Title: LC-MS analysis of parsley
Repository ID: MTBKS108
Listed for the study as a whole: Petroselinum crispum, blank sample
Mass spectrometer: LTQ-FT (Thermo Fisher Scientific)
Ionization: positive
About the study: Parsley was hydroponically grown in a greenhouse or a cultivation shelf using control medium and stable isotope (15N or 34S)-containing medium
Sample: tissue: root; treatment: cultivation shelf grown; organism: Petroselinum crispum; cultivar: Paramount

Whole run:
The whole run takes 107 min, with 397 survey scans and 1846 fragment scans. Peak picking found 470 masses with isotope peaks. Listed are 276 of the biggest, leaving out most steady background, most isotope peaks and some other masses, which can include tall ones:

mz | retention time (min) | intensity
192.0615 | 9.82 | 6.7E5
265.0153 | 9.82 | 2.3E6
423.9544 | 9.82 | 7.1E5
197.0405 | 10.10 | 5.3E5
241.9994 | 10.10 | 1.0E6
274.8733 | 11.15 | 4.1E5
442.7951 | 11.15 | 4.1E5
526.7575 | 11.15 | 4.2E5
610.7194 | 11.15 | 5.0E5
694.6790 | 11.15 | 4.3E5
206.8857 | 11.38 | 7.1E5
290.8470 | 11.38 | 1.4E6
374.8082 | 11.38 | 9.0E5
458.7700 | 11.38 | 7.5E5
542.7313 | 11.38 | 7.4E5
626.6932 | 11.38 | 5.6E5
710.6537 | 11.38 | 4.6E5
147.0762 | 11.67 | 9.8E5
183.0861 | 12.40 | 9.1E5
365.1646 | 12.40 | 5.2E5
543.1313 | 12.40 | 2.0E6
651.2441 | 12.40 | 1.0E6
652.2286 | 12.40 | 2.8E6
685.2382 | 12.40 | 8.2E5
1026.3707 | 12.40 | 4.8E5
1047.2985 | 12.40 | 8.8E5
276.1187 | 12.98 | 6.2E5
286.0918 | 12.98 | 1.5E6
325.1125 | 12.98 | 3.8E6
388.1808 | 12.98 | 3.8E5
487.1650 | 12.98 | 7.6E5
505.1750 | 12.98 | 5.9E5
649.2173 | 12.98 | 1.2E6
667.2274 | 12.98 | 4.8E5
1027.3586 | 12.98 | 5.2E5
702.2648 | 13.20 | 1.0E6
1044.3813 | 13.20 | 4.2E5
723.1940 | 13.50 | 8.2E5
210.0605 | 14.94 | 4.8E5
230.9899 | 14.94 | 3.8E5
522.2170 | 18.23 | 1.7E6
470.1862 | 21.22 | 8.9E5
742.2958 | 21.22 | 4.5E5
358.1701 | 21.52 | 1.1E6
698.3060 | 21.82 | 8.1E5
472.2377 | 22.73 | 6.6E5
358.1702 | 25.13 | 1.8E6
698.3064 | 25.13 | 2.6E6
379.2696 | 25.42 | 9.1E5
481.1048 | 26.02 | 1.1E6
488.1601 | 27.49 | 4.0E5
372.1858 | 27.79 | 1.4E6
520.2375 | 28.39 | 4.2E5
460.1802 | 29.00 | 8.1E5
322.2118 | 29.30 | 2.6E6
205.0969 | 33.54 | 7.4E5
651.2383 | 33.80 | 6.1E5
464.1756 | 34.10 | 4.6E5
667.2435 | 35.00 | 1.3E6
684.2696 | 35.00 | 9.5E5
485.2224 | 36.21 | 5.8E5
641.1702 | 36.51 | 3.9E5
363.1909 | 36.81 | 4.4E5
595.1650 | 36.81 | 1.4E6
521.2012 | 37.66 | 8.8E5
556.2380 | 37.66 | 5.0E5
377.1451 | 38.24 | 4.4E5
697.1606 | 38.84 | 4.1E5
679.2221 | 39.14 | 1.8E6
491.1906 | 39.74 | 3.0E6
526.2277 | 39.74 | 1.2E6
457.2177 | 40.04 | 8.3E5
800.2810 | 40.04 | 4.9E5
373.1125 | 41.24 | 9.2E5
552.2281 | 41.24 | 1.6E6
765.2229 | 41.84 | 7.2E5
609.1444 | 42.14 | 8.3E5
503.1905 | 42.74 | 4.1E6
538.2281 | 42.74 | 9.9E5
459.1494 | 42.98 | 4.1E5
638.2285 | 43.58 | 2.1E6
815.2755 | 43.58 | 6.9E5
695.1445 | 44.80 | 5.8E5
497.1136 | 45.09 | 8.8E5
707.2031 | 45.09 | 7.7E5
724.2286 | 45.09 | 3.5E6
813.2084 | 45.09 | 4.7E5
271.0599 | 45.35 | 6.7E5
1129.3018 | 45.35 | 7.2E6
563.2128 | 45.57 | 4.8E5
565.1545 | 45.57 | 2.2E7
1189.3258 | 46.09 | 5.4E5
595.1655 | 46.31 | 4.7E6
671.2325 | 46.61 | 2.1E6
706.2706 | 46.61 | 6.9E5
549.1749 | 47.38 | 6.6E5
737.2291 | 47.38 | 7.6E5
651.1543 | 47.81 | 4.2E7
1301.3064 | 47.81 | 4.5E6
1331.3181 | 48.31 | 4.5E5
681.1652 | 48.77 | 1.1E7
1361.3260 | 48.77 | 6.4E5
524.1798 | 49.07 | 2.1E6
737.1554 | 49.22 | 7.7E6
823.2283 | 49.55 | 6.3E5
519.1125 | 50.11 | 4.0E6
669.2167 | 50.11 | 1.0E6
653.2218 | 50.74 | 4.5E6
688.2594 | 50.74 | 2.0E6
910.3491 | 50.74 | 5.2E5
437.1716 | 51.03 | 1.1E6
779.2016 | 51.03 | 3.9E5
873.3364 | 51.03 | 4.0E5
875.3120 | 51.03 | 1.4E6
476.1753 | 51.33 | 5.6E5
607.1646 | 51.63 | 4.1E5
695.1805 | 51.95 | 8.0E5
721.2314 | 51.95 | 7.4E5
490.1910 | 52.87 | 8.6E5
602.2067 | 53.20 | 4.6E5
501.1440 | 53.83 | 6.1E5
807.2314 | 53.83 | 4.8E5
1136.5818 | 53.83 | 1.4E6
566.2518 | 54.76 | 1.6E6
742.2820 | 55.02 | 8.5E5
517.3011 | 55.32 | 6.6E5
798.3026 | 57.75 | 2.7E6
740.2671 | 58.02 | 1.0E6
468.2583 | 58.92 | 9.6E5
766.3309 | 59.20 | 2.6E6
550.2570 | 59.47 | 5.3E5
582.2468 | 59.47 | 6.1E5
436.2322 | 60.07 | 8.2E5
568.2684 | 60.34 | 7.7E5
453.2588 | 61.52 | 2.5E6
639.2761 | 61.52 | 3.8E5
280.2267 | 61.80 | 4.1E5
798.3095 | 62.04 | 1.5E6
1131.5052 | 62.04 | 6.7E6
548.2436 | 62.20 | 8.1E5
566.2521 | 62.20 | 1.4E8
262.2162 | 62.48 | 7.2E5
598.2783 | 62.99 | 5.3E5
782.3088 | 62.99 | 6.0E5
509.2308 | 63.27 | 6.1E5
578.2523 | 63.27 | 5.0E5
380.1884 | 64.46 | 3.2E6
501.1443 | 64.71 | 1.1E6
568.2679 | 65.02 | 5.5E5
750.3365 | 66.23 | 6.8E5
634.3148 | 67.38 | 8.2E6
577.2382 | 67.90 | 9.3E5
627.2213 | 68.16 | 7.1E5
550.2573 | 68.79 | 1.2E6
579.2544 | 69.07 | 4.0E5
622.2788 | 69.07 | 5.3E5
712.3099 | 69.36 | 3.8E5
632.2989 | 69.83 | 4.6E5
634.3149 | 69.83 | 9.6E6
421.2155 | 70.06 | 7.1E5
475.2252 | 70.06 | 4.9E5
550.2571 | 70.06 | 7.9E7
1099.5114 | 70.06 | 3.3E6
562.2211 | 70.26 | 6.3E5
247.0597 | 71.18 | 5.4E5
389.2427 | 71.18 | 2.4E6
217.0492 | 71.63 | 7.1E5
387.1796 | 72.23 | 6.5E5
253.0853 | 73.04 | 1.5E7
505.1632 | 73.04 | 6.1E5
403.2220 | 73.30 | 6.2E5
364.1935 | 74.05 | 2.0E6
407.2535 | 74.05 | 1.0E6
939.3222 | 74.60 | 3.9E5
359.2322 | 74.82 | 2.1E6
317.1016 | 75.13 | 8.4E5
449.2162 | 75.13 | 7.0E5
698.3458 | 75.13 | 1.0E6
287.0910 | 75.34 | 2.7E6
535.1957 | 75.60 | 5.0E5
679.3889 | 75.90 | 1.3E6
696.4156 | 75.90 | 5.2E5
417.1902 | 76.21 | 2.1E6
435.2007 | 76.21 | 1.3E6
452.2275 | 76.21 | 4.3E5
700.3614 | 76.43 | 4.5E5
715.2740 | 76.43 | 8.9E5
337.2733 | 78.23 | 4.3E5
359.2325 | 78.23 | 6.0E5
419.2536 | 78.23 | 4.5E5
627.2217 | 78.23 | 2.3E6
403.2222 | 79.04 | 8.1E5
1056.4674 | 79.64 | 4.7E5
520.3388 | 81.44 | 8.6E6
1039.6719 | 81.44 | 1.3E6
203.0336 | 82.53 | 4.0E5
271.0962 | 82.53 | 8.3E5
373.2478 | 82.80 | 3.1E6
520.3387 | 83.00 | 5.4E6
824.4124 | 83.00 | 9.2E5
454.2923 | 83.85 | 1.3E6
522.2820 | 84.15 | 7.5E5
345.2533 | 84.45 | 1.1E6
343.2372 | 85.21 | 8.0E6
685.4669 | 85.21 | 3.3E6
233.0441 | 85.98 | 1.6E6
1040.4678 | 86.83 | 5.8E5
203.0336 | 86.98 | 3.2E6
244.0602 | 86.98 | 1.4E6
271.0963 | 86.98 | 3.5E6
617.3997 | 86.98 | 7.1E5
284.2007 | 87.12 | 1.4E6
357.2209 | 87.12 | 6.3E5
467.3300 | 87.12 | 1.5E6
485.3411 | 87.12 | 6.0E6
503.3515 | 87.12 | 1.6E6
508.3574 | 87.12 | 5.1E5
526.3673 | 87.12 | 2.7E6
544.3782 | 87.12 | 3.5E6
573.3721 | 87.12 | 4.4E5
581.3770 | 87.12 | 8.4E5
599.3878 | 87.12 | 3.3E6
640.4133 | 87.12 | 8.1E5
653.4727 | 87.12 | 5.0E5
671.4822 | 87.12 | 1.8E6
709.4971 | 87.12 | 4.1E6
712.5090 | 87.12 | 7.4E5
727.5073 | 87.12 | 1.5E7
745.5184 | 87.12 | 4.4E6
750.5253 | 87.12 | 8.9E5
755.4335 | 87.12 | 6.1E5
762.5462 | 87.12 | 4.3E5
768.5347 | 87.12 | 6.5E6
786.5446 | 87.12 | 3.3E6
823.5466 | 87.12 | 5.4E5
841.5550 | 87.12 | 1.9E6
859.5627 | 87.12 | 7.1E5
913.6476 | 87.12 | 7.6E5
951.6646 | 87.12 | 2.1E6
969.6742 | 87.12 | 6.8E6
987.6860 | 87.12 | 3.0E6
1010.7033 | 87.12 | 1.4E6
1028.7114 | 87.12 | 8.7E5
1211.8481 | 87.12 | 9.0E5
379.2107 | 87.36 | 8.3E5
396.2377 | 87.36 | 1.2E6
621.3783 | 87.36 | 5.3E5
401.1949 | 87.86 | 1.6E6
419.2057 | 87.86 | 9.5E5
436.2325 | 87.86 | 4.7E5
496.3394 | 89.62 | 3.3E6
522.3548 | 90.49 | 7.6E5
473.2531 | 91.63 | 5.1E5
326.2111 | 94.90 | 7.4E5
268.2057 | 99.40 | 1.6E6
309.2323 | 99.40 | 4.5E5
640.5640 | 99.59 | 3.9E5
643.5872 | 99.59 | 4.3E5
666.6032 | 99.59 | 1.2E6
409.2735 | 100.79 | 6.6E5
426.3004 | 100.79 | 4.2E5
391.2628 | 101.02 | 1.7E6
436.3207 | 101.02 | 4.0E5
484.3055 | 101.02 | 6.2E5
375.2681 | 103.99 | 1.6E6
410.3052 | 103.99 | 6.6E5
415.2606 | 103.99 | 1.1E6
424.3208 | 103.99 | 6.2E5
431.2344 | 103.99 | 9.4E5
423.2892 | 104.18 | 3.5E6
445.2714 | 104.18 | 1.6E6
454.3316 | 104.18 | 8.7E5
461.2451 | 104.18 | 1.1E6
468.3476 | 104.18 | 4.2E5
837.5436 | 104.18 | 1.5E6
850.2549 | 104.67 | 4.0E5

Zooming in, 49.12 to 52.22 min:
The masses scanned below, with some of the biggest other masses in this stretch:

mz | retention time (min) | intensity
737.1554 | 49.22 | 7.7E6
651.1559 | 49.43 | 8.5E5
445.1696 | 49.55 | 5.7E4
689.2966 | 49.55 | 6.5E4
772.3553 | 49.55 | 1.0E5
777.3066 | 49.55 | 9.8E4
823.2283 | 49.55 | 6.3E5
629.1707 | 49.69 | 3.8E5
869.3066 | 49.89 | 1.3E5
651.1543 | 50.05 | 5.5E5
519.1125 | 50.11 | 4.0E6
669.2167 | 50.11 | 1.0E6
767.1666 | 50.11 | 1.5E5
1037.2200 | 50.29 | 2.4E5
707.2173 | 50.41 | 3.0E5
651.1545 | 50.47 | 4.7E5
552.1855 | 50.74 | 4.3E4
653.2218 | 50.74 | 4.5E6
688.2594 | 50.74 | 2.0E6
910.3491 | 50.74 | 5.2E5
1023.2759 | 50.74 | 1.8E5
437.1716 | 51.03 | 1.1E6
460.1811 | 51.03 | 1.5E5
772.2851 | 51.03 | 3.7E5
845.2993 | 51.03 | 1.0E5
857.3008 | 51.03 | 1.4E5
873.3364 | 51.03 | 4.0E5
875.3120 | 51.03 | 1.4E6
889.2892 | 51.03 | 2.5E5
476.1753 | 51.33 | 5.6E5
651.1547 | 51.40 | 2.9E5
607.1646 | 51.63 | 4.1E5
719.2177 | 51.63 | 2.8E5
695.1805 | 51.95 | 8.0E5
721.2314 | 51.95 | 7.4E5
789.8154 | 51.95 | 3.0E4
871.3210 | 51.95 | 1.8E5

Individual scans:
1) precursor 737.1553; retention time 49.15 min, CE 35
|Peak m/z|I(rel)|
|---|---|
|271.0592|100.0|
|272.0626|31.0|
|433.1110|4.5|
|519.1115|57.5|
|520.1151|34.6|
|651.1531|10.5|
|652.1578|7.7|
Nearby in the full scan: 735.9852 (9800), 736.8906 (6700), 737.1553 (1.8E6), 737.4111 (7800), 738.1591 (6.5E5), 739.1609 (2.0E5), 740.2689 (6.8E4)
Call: Tentative composition C32H33O20+. Estimated probability 0.77.
Peak assignments: 271.0592 C15H11O5+ | 519.1115 C24H23O13+ | 520.1151 C31H20O8+• | 651.1531 C29H31O17+ loss of C3H2O3

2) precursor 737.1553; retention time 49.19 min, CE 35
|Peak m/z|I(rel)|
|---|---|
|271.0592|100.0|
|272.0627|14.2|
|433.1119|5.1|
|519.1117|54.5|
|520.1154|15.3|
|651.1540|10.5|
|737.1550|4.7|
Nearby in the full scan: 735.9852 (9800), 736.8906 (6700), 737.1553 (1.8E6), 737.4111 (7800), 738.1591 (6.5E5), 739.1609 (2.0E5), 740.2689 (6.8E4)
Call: Tentative composition C32H33O20+. Estimated probability 0.77.
Peak assignments: 271.0592 C15H11O5+ | 433.1119 C21H21O10+ | 519.1117 C24H23O13+ | 651.1540 C29H31O17+ loss of C3H2O3 | 737.1550 C32H33O20+ (precursor)

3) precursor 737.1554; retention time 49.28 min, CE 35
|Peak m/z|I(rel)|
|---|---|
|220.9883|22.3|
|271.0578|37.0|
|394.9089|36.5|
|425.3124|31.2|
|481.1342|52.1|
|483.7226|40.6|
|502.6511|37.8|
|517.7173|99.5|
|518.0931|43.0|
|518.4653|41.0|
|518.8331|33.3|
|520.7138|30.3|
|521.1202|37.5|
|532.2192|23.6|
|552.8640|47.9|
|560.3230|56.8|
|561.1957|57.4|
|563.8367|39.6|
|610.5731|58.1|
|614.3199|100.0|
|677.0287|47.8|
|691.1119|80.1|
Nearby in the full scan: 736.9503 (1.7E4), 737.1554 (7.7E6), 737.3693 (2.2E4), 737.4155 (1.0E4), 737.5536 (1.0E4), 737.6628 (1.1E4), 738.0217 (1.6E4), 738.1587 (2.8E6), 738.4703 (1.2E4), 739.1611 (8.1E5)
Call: Tentative composition C32H33O20+. This scan alone may not settle the call. Some main peaks are unassigned, so the spectrum may be mixed.

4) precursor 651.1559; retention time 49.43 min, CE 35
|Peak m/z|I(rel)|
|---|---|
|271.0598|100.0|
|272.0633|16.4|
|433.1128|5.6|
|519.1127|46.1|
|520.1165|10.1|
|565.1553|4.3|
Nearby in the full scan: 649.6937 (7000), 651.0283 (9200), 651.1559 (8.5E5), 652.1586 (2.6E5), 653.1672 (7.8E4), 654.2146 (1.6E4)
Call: Likely formula C29H30O17 ([M+H]+, ion C29H31O17+). Estimated probability 0.83.
Peak assignments: 271.0598 C15H11O5+ | 433.1128 C21H21O10+ | 519.1127 C24H23O13+ | 565.1553 C26H29O14+ loss of C3H2O3

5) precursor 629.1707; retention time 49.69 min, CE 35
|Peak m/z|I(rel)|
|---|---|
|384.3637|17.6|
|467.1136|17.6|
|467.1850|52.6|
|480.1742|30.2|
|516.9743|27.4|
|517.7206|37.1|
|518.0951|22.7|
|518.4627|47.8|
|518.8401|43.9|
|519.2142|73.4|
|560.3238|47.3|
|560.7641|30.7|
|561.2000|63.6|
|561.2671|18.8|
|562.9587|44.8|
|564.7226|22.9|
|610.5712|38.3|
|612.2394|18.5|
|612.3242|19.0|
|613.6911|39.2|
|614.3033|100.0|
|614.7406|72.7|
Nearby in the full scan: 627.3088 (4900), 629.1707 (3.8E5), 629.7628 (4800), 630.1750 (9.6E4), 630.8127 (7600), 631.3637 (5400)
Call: Tentative composition C27H33O17+. Some main peaks are unassigned, so the spectrum may be mixed.

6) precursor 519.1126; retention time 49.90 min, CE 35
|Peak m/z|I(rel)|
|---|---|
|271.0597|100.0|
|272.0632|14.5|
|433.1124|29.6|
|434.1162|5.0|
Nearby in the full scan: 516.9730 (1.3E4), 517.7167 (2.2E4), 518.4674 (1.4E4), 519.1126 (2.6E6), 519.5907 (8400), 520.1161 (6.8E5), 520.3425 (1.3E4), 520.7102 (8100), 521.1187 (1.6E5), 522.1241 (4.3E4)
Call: Ion formula C24H23O13+; adduct and structure open. Estimated probability 1.00.
Peak assignments: 271.0597 C15H11O5+ | 433.1124 C21H21O10+ loss of C3H2O3

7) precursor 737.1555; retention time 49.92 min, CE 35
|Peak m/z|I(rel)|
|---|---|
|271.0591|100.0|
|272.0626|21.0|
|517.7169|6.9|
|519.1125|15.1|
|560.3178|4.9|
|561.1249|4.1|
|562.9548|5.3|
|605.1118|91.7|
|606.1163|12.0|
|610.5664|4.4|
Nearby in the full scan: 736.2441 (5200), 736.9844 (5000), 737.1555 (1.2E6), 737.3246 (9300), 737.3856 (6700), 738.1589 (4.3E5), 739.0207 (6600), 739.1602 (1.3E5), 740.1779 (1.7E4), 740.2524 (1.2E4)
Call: Tentative composition C32H33O20+. Estimated probability 0.62.
Peak assignments: 271.0591 C15H11O5+ | 519.1125 C24H23O13+ | 561.1249 C26H25O14+ | 605.1118 C27H25O16+

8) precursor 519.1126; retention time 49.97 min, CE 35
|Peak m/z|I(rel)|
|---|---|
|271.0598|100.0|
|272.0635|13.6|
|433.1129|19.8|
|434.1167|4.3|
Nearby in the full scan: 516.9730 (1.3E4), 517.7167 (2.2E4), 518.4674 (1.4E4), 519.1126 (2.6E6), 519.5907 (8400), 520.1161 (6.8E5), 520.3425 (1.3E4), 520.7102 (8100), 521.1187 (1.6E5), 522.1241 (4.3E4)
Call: Tentatively O=C(O)CC(=O)OCC1OC(Oc2cc(O)c3c(=O)cc(-c4ccc(O)cc4)oc3c2)C(O)C(O)C1O or a related isomer (C24H22O13, [M+H]+). Estimated probability 0.57.
Peak assignments: 271.0598 C15H11O5+ | 433.1129 C21H21O10+ loss of C3H2O3

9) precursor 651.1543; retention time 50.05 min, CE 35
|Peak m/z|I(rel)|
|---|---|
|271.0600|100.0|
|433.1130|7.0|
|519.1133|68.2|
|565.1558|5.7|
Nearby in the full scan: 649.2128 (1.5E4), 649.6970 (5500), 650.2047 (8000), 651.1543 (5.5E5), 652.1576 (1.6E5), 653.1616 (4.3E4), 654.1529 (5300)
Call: Likely formula C29H30O17 ([M+H]+, ion C29H31O17+). Estimated probability 0.74.
Peak assignments: 271.0600 C15H11O5+ | 433.1130 C21H21O10+ | 519.1133 C24H23O13+ | 565.1558 C26H29O14+ loss of C3H2O3

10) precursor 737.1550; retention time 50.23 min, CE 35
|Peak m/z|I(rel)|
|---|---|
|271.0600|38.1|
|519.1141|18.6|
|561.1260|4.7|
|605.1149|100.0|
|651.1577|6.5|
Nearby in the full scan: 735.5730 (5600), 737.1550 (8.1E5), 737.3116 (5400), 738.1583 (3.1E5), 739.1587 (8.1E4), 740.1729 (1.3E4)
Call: Tentative composition C32H33O20+. Estimated probability 0.62.
Peak assignments: 271.0600 C15H11O5+ | 519.1141 C24H23O13+ | 561.1260 C26H25O14+ | 605.1149 C27H25O16+ | 651.1577 C29H31O17+ loss of C3H2O3

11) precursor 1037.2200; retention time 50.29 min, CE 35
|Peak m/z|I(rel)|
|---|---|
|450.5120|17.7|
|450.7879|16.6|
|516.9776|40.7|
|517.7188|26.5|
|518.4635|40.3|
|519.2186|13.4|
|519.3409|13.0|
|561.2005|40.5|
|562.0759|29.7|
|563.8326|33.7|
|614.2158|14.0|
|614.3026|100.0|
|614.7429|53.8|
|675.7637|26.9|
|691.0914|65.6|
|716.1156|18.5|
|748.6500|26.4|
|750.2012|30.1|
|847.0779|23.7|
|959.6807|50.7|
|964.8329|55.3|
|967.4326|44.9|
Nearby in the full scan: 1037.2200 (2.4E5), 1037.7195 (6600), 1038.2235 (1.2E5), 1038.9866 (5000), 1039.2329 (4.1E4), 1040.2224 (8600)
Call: Tentative composition C48H45O26+. Another ion of the same compound would help confirm this. Some main peaks are unassigned, so the spectrum may be mixed.

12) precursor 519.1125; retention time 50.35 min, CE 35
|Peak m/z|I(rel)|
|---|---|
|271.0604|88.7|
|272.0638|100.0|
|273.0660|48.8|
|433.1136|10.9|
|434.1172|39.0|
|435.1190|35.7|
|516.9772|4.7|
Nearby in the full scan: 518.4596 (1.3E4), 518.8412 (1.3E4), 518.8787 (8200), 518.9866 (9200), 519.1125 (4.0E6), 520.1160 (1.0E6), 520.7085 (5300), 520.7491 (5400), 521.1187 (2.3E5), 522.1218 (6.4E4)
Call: Ion formula C24H23O13+; adduct and structure open. This scan alone may not settle the call.

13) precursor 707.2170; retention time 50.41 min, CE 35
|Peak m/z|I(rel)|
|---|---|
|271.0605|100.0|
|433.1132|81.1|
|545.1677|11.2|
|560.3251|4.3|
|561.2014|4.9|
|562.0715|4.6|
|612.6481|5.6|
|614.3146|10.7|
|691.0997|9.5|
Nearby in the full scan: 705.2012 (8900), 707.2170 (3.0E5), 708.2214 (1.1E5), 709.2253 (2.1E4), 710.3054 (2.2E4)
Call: Likely formula C33H38O17 ([M+H]+, ion C33H39O17+). Estimated probability 0.74.
Peak assignments: 271.0605 C15H11O5+ | 433.1132 C21H21O10+ | 545.1677 C27H29O12+

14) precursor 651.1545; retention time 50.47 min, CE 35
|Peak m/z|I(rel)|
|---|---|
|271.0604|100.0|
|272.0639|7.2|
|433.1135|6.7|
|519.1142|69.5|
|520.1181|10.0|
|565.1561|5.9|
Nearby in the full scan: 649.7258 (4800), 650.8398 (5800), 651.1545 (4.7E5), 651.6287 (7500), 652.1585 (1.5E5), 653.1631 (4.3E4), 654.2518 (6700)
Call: Likely formula C29H30O17 ([M+H]+, ion C29H31O17+). Estimated probability 0.73.
Peak assignments: 271.0604 C15H11O5+ | 433.1135 C21H21O10+ | 519.1142 C24H23O13+ | 565.1561 C26H29O14+ loss of C3H2O3

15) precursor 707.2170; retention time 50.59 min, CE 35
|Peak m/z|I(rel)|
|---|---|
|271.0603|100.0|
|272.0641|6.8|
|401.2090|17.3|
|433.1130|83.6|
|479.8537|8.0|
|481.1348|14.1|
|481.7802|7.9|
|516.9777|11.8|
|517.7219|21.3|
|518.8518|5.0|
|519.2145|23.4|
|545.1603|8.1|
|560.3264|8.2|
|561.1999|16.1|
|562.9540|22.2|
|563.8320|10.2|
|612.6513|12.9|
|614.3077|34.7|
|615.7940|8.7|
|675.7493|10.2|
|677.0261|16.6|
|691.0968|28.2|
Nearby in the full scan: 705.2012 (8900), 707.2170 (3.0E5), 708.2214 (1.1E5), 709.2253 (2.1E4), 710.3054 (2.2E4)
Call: Tentative composition C33H39O17+.

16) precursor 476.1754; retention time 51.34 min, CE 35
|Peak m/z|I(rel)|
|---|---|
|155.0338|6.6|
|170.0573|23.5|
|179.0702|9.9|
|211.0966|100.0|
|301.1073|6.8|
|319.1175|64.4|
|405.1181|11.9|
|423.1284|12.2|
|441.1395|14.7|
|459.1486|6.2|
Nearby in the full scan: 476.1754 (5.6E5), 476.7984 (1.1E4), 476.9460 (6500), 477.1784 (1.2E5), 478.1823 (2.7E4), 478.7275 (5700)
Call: Tentative composition C20H30NO12+. Estimated probability 0.72.
Peak assignments: 155.0338 C7H7O4+ | 170.0573 C8H10O4+• | 179.0702 C10H11O3+ | 211.0966 C11H15O4+ | 301.1073 C17H17O5+ | 319.1175 C17H19O6+ | 405.1181 C20H21O9+ | 423.1284 C20H23O10+ loss of 2 H2O + NH3 | 441.1395 C20H25O11+ loss of H2O + NH3 | 459.1486 C20H27O12+ loss of NH3

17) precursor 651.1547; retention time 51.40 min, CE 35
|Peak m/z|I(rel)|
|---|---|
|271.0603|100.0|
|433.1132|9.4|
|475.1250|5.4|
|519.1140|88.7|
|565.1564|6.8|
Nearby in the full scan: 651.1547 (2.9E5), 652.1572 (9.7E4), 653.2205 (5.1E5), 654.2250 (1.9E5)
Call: Likely formula C29H30O17 ([M+H]+, ion C29H31O17+). Estimated probability 0.74.
Peak assignments: 271.0603 C15H11O5+ | 433.1132 C21H21O10+ | 475.1250 C23H23O11+ | 519.1140 C24H23O13+ | 565.1564 C26H29O14+ loss of C3H2O3

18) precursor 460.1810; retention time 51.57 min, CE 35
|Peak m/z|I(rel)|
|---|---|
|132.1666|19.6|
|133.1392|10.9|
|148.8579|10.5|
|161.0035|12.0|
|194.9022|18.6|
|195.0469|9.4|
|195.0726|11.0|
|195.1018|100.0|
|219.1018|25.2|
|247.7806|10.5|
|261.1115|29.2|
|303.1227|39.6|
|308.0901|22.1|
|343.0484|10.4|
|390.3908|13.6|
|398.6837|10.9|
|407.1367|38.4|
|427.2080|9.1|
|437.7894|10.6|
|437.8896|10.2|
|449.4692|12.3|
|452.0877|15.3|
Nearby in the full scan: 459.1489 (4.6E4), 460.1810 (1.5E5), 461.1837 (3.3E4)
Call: Tentative composition C20H30NO11+. Estimated probability 0.59.
Peak assignments: 195.1018 C11H15O3+ | 219.1018 C13H15O3+ | 261.1115 C15H17O4+ | 303.1227 C17H19O5+ | 308.0901 C15H16O7+•

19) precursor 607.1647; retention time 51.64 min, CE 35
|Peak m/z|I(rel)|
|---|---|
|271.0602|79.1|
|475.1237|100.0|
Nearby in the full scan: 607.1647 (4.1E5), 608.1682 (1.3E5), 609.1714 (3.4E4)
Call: Likely formula C28H30O15 ([M+H]+, ion C28H31O15+). Estimated probability 0.86.
Peak assignments: 271.0602 C15H11O5+ | 475.1237 C23H23O11+

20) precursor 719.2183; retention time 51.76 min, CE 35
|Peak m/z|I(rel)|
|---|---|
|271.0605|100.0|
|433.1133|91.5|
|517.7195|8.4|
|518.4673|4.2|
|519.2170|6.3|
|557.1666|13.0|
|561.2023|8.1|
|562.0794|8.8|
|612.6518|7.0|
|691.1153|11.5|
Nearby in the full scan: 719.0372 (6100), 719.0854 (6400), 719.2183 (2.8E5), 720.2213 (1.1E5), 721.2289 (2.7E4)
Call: Tentative composition C34H39O17+. Estimated probability 0.82. Likely class: Flavonoids.
Peak assignments: 271.0605 C15H11O5+ | 433.1133 C21H21O10+ | 557.1666 C28H29O12+

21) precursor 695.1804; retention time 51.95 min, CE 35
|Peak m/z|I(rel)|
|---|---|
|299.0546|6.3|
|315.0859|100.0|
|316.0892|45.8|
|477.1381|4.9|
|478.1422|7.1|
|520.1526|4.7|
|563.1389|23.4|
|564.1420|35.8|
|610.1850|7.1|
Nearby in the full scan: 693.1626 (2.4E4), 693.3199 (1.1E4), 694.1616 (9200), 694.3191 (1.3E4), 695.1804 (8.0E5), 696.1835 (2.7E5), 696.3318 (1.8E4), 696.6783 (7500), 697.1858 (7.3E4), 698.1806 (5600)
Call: Ion formula C31H35O18+; adduct and structure open. Estimated probability 0.99.
Peak assignments: 299.0546 C16H11O6+ | 315.0859 C17H15O6+ | 477.1381 C23H25O11+ | 563.1389 C26H27O14+

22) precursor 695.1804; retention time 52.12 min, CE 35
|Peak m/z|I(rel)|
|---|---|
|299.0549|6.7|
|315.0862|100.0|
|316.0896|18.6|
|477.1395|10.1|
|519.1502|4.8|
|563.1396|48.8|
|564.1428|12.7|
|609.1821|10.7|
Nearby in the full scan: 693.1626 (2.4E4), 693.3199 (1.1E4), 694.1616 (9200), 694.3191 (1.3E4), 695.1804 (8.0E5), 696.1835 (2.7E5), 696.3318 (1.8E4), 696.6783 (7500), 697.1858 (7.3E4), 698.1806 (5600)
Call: Ion formula C31H35O18+; adduct and structure open. Estimated probability 0.99.
Peak assignments: 299.0549 C16H11O6+ | 315.0862 C17H15O6+ | 477.1395 C23H25O11+ | 519.1502 C25H27O12+ | 563.1396 C26H27O14+ | 609.1821 C28H33O15+ loss of C3H2O3

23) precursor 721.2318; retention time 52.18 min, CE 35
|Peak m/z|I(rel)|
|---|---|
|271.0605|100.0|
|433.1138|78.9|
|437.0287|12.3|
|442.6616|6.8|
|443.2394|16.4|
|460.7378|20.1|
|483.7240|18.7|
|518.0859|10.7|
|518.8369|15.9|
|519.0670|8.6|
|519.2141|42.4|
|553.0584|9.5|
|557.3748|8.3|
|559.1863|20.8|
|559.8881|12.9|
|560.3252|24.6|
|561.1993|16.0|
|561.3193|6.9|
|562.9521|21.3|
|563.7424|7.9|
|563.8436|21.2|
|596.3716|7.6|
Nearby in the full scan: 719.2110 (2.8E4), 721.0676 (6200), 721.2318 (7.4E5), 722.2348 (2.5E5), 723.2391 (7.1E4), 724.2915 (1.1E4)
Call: No formula scored well. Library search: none.

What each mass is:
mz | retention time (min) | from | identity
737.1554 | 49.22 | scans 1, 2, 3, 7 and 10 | tentatively C32H33O20+
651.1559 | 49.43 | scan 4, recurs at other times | probably C29H30O17 [M+H]+ (perhaps background, or a peak's tail)
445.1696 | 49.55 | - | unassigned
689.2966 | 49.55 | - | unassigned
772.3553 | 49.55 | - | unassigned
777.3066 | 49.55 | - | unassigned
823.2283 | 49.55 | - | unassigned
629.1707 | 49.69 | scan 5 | tentatively C27H33O17+ (the spectrum may be mixed)
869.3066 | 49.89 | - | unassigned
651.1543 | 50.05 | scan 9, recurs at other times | probably C29H30O17 [M+H]+ (perhaps background, or a peak's tail)
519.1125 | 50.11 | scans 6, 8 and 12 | tentatively O=C(O)CC(=O)OCC1OC(Oc2cc(O)c3c(=O)cc(-c4ccc(O)cc4)oc3c2)C(O)C(O)C1O or an isomer, C24H22O13 [M+H]+
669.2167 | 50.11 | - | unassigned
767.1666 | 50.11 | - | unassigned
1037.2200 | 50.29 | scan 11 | tentatively C48H45O26+ (the spectrum may be mixed)
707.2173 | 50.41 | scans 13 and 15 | probably C33H38O17 [M+H]+
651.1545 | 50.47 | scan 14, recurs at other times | probably C29H30O17 [M+H]+ (perhaps background, or a peak's tail)
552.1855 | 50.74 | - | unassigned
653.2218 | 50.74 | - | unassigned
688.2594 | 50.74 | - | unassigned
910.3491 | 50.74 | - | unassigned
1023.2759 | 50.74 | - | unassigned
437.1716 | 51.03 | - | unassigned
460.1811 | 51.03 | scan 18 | tentatively C20H30NO11+
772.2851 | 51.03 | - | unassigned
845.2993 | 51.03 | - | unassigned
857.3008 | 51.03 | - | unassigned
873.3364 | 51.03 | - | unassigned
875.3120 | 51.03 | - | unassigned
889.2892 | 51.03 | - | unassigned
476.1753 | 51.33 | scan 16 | tentatively C20H30NO12+
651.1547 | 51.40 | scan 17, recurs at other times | probably C29H30O17 [M+H]+ (perhaps background, or a peak's tail)
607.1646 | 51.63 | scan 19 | probably C28H30O15 [M+H]+
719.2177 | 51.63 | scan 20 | tentatively C34H39O17+
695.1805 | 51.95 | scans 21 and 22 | C31H35O18+
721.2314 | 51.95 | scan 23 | unassigned
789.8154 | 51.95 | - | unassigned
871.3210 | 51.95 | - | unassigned